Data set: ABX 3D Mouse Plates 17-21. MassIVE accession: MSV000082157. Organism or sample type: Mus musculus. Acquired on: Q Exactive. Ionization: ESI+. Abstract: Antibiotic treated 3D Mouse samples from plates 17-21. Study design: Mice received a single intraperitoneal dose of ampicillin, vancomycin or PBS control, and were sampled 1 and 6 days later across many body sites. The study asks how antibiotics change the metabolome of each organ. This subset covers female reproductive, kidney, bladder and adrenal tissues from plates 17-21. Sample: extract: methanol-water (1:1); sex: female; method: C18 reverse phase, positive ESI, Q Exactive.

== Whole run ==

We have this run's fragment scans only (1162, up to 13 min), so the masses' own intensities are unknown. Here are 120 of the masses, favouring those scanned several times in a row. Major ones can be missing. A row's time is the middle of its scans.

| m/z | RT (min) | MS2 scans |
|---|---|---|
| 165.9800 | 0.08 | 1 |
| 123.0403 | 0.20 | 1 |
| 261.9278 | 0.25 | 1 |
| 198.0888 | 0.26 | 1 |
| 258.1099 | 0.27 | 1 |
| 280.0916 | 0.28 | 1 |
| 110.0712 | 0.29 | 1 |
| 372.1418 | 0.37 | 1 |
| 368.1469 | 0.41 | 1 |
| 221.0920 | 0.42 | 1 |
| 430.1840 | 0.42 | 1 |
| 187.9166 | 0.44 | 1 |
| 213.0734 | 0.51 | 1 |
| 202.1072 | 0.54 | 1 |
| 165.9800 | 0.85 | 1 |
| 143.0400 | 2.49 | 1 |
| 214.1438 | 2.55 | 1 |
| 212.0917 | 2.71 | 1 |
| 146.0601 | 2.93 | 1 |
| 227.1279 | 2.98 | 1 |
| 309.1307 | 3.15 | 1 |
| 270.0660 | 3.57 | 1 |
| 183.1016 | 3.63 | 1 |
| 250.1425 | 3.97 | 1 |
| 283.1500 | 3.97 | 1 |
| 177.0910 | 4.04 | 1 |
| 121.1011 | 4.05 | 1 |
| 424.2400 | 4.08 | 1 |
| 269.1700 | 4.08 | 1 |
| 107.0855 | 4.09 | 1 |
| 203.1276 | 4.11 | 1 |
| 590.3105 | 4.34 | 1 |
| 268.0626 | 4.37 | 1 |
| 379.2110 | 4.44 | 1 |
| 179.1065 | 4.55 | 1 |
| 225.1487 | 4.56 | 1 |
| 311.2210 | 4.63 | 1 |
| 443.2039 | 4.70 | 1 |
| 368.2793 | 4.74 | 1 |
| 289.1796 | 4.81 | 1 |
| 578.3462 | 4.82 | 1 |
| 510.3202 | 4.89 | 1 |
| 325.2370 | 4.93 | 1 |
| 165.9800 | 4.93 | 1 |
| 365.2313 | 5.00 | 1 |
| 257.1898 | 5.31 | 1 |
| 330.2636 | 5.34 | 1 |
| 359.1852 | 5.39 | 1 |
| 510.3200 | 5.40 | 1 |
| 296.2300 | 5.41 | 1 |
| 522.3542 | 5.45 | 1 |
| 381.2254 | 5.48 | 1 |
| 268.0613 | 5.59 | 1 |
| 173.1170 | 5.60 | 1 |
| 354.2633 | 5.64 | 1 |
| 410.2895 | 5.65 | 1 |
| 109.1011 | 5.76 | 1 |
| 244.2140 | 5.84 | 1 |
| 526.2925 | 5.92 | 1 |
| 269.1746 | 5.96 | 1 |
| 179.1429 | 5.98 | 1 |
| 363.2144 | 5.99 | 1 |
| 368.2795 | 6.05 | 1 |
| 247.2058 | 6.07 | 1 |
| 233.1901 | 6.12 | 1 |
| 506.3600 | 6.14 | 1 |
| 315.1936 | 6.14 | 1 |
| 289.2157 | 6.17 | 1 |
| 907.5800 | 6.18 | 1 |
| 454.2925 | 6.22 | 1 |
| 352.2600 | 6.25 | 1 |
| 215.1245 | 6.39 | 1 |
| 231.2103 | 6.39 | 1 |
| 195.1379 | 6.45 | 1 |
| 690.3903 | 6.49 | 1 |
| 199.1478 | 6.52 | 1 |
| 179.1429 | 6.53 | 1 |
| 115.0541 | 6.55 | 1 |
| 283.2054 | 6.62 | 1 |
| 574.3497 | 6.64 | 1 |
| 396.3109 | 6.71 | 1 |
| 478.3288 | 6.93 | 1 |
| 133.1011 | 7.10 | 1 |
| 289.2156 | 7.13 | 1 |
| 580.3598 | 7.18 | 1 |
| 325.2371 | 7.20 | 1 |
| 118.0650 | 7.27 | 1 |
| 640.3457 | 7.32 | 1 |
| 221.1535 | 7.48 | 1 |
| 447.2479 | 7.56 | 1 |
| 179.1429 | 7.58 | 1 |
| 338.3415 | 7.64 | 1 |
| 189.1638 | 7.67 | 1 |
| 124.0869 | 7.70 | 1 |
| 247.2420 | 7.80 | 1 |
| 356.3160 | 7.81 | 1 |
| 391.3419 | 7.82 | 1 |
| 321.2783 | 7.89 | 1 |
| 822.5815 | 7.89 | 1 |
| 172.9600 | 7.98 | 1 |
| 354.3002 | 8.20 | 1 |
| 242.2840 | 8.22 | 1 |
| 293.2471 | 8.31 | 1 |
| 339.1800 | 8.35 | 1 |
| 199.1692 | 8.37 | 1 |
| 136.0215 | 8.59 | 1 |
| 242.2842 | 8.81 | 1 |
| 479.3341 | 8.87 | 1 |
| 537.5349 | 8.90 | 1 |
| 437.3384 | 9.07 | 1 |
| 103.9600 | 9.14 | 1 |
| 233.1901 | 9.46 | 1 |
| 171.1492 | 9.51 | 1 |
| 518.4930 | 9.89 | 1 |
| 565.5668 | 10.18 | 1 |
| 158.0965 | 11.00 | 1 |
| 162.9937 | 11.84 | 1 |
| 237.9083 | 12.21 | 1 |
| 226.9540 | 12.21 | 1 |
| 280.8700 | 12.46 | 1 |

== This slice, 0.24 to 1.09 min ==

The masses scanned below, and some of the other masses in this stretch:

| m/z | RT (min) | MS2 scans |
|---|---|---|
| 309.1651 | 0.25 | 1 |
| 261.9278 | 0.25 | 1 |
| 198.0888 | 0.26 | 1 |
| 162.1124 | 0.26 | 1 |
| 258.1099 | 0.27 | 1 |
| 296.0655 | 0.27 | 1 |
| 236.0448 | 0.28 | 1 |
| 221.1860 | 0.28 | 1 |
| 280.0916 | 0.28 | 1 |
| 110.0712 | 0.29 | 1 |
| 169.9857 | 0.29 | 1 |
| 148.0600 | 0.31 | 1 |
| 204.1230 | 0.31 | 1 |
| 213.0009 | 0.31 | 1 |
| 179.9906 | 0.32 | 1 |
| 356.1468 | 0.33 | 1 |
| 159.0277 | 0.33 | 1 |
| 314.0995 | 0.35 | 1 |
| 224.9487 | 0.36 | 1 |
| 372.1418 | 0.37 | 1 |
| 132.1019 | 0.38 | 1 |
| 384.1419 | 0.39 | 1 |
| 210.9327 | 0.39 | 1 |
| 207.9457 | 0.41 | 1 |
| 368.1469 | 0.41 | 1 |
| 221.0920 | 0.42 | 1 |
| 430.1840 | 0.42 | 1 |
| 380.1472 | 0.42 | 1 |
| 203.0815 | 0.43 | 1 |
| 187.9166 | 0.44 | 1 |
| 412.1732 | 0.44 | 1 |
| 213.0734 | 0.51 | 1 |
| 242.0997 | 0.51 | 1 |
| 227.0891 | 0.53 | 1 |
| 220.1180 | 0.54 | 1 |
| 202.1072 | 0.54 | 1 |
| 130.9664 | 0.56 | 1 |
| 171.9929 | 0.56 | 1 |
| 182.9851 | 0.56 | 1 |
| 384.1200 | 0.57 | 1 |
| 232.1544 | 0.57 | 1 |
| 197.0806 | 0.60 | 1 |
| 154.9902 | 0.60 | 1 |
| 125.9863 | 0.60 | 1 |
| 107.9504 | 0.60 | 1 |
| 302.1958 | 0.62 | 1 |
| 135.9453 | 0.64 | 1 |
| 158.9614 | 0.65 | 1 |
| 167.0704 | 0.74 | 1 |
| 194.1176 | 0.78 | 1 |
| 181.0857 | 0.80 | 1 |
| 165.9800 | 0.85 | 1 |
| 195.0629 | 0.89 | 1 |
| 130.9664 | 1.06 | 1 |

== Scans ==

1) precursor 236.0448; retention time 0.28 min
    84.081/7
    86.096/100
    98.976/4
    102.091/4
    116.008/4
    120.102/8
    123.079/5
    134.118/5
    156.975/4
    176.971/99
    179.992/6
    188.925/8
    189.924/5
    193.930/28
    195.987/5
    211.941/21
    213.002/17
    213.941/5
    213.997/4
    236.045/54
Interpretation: The ion is C6H16KNO4P+. This ion alone may not settle the call. Estimated probability 0.98.

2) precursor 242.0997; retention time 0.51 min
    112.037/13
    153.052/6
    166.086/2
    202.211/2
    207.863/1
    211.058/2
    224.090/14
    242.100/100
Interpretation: Fragment formulas: 224.090 C9H15NNaO4+, 211.058 C8H12NaO5+, 166.086 C9H12NO2+, 153.052 C6H10NaO3+, 112.037 C3H7NNaO2+. Likely pantothenic acid, CC(C)(CO)C(O)C(=O)NCCC(=O)O (C9H17NO5, [M+Na]+). Estimated probability 0.84.
Candidates for C9H17NO5 [M+Na]+, with the chance of each:
pantothenic acid, CC(C)(CO)C(O)C(=O)NCCC(=O)O: 84%
none of these: 16%

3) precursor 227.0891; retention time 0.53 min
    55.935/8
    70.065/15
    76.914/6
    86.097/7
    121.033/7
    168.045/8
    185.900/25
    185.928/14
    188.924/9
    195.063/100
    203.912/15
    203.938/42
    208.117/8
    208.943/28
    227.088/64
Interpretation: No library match. No confident formula. Mass differences fit CH4O to 195.063. Low-mass fragments fit 70.065 C4H8N+.

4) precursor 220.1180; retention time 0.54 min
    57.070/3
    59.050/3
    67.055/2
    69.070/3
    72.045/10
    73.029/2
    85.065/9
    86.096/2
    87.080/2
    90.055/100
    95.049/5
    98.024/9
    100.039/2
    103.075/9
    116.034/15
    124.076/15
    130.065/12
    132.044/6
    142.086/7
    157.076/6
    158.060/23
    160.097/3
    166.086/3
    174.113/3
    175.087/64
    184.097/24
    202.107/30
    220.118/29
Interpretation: Comes out with scan 2, and the two masses fit one molecule, C9H17NO5, as [M+Na]+ there and [M+H]+ here. Fragments: 202.107 C9H16NO4+, 184.097 C9H14NO3+, 90.055 C3H8NO2+. [M+H]+ of C9H17NO5: pantothenic acid, CC(C)(CO)C(O)C(=O)NCCC(=O)O. Estimated probability 0.95.
Candidates for C9H17NO5 [M+H]+, with the chance of each:
pantothenic acid, CC(C)(CO)C(O)C(=O)NCCC(=O)O: 95%
none of these: 5%

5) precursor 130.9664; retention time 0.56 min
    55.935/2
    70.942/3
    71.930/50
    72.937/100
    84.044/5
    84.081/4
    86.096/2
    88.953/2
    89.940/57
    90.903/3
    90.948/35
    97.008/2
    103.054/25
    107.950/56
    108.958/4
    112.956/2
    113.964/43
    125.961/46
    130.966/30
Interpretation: Reads as inorganic or metal-containing ion. Estimated probability 0.80.

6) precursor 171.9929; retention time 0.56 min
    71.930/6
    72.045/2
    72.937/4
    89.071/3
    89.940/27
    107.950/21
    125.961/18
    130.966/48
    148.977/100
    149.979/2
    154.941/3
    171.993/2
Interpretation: Reads as inorganic or metal-containing ion. Estimated probability 0.80.

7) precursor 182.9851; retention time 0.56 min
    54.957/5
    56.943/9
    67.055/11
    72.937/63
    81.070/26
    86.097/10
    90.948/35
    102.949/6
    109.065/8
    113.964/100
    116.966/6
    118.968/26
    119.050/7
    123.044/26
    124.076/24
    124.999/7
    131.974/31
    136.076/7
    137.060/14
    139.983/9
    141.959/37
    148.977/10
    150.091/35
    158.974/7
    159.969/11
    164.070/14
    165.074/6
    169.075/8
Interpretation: Reads as iron adduct ion (FeC5H7N2O2+). This scan alone may not settle the call. Estimated probability 0.92.

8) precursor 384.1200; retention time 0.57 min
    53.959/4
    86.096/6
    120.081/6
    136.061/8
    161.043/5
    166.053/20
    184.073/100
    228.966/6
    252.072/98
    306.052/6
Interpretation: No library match. Formula candidates: C14H23N3NaO6S+ 0.17. Low-mass fragments fit 120.081 C8H10N+, 86.096 C5H12N+.

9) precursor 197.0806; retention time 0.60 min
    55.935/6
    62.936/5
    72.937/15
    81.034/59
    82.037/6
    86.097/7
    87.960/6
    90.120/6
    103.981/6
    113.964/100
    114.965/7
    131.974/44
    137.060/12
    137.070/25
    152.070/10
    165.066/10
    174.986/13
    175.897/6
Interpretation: Peaks explained: 137.060 C8H9O2+, 81.034 C5H5O+. Tentative composition C10H13O4+. Much of the strong signal is not assigned to this ion.

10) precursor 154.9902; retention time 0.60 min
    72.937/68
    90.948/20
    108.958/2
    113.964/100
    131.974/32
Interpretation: Reads as inorganic or metal-containing ion. Estimated probability 0.80.

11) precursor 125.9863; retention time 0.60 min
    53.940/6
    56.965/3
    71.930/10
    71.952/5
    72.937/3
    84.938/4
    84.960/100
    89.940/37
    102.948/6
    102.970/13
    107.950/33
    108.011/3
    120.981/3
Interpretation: Reads as inorganic or metal-containing ion. Estimated probability 0.80.

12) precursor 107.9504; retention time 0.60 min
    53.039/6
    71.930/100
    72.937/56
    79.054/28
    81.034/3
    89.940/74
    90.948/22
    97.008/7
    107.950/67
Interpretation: Reads as inorganic or metal-containing ion. Estimated probability 0.80.

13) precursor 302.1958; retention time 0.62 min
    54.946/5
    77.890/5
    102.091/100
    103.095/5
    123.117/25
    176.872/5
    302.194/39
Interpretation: Peaks explained: 123.117 C9H15+, 102.091 C5H12NO+. [M+H]+ of C15H27NO5; best candidate, uncertain: CC1(C)CC(OC(=O)CCC(=O)O)CC(C)(C)N1CCO. Estimated probability 0.64.
Candidates for C15H27NO5 [M+H]+, with the chance of each:
CC1(C)CC(OC(=O)CCC(=O)O)CC(C)(C)N1CCO: 64%
CC1(C)CC(O)CC(C)(C)N1CCOC(=O)CCC(=O)O: 5%
CCON1C(C)(C)CC(OC(=O)CCC(=O)O)CC1(C)C: 4%
CC(O)N1C(C)(C)CC(OC(=O)CCC(=O)O)CC1(C)C: 3%
none of these: 24%

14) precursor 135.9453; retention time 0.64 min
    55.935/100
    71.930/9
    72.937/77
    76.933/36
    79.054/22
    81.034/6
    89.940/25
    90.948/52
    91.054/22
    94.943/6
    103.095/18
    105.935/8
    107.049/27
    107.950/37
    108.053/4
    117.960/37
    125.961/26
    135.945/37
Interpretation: Reads as inorganic or metal-containing ion. Estimated probability 0.80.

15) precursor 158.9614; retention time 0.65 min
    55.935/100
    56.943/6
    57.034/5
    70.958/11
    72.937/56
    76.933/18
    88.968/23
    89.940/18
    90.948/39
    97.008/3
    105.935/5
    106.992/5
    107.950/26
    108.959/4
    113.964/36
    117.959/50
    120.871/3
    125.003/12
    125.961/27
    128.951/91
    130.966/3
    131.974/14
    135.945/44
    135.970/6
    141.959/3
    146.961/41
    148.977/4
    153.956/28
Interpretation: Reads as salt cluster ion. Estimated probability 0.80.

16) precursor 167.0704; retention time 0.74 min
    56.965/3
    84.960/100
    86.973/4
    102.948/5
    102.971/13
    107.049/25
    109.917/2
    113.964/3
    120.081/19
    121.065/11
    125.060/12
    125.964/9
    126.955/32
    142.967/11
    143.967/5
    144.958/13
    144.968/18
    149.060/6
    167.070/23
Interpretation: Reads as calcium adduct ion (CaC3H15N2O3+). Estimated probability 0.61.

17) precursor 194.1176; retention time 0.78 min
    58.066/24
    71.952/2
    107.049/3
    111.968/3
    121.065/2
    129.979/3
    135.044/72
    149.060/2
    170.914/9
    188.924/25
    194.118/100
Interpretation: Fragments: 135.044 C8H7O2+, 58.066 C3H8N+. Ion C11H16NO2+, likely [M]+ of C11H16NO2; structure open. Estimated probability 0.84. Likely class: Benzene and substituted derivatives.
Candidates for C11H16NO2 [M]+, with the chance of each:
(4-carboxyphenyl)methyl-trimethylazanium, C[N+](C)(C)Cc1ccc(C(=O)O)cc1: 51%
(3-carboxyphenyl)methyl-trimethylazanium, C[N+](C)(C)Cc1cccc(C(=O)O)c1: 3%
none of these: 46%

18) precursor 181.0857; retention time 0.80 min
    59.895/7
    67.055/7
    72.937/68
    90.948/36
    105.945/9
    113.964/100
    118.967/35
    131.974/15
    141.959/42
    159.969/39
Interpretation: Tentative composition C10H13O3+. Much of the strong signal is not assigned to this ion.

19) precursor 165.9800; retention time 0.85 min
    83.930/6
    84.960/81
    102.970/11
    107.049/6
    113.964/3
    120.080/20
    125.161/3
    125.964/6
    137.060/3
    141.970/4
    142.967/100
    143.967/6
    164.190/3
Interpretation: Reads as inorganic or metal-containing ion. Estimated probability 0.80.

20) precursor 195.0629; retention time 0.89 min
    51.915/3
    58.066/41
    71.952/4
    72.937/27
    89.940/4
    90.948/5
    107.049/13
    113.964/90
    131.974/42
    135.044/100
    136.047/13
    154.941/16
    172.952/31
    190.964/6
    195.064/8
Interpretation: Tentative composition C8H12NaO4+. This ion alone may not settle the call.

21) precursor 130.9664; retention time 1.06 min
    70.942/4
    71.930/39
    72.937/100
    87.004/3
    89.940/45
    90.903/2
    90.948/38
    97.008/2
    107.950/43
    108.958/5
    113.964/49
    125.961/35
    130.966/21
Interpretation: Reads as inorganic or metal-containing ion. Estimated probability 0.80.

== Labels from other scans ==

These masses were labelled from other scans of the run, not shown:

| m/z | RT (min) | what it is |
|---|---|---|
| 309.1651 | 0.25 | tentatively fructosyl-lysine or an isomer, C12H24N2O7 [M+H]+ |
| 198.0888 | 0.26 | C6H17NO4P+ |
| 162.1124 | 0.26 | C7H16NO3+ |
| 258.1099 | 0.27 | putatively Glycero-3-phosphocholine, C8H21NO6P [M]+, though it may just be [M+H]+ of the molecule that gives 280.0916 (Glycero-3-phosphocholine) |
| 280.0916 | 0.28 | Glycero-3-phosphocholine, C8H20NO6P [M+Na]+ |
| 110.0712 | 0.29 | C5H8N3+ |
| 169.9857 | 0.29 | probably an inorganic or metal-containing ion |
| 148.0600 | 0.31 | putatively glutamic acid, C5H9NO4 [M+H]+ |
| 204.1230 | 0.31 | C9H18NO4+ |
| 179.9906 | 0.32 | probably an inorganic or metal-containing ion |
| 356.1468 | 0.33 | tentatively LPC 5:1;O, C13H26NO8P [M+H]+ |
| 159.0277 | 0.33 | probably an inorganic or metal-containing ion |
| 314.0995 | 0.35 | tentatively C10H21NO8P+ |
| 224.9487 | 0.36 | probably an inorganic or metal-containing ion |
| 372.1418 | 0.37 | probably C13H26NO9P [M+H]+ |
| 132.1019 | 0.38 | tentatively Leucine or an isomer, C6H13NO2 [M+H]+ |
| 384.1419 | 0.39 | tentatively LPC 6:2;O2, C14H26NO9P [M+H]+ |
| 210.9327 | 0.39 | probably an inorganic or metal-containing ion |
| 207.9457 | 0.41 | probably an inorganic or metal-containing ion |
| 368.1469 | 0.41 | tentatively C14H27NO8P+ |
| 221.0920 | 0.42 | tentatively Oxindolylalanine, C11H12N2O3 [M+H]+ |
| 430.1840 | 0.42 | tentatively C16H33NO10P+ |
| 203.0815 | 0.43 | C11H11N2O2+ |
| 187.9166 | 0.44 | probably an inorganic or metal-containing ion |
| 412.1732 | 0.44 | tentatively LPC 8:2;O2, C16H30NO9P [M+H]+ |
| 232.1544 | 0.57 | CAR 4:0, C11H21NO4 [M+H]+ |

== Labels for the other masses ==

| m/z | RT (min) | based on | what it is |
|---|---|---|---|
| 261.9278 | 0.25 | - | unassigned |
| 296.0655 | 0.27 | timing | probably [M+K]+ of the molecule that gives 280.0916 (Glycero-3-phosphocholine) |
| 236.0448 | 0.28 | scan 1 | probably C6H16KNO4P+ |
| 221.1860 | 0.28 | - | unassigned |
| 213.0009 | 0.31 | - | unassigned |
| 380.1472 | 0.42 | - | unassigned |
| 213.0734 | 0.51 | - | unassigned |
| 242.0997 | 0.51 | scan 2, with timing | probably [M+Na]+ of the molecule that gives 220.1180 (pantothenic acid) |
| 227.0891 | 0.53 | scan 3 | unassigned |
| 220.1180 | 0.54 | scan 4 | pantothenic acid, C9H17NO5 [M+H]+ |
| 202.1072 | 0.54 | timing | probably [M+H-H2O]+ of the molecule that gives 220.1180 (pantothenic acid) |
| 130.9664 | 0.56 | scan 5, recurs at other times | probably an inorganic or metal-containing ion (perhaps background, or a peak's tail) |
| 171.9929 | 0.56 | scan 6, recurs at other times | probably an inorganic or metal-containing ion (perhaps background, or a peak's tail) |
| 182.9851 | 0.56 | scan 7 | probably an iron adduct ion |
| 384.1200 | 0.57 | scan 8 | unassigned |
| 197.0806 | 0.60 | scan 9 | tentatively C10H13O4+ (the spectrum may be mixed) |
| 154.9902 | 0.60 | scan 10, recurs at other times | probably an inorganic or metal-containing ion (perhaps background, or a peak's tail) |
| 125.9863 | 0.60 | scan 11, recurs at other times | probably an inorganic or metal-containing ion (perhaps background, or a peak's tail) |
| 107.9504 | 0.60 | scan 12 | probably an inorganic or metal-containing ion |
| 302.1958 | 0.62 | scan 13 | tentatively CC1(C)CC(OC(=O)CCC(=O)O)CC(C)(C)N1CCO, C15H27NO5 [M+H]+, usually a lab contaminant |
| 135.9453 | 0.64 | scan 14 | probably an inorganic or metal-containing ion |
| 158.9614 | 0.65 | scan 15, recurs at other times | probably a salt cluster ion (perhaps background, or a peak's tail) |
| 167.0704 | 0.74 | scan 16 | probably a calcium adduct ion |
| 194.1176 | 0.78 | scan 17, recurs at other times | probably C11H16NO2 [M]+ (perhaps background, or a peak's tail) |
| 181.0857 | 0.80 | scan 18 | tentatively C10H13O3+ (the spectrum may be mixed) |
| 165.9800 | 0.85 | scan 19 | probably an inorganic or metal-containing ion |
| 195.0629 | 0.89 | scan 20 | tentatively C8H12NaO4+ |
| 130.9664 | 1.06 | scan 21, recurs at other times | probably an inorganic or metal-containing ion (perhaps background, or a peak's tail) |

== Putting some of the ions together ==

- At 0.28 min, 2 masses probably come from one molecule, Glycero-3-phosphocholine (C8H20NO6P): 280.0916 [M+Na]+ and 296.0655 [M+K]+.
- At 0.54 min, 3 masses probably come from one molecule, pantothenic acid (C9H17NO5): 220.1180 [M+H]+, 242.0997 [M+Na]+ and 202.1072 [M+H-H2O]+.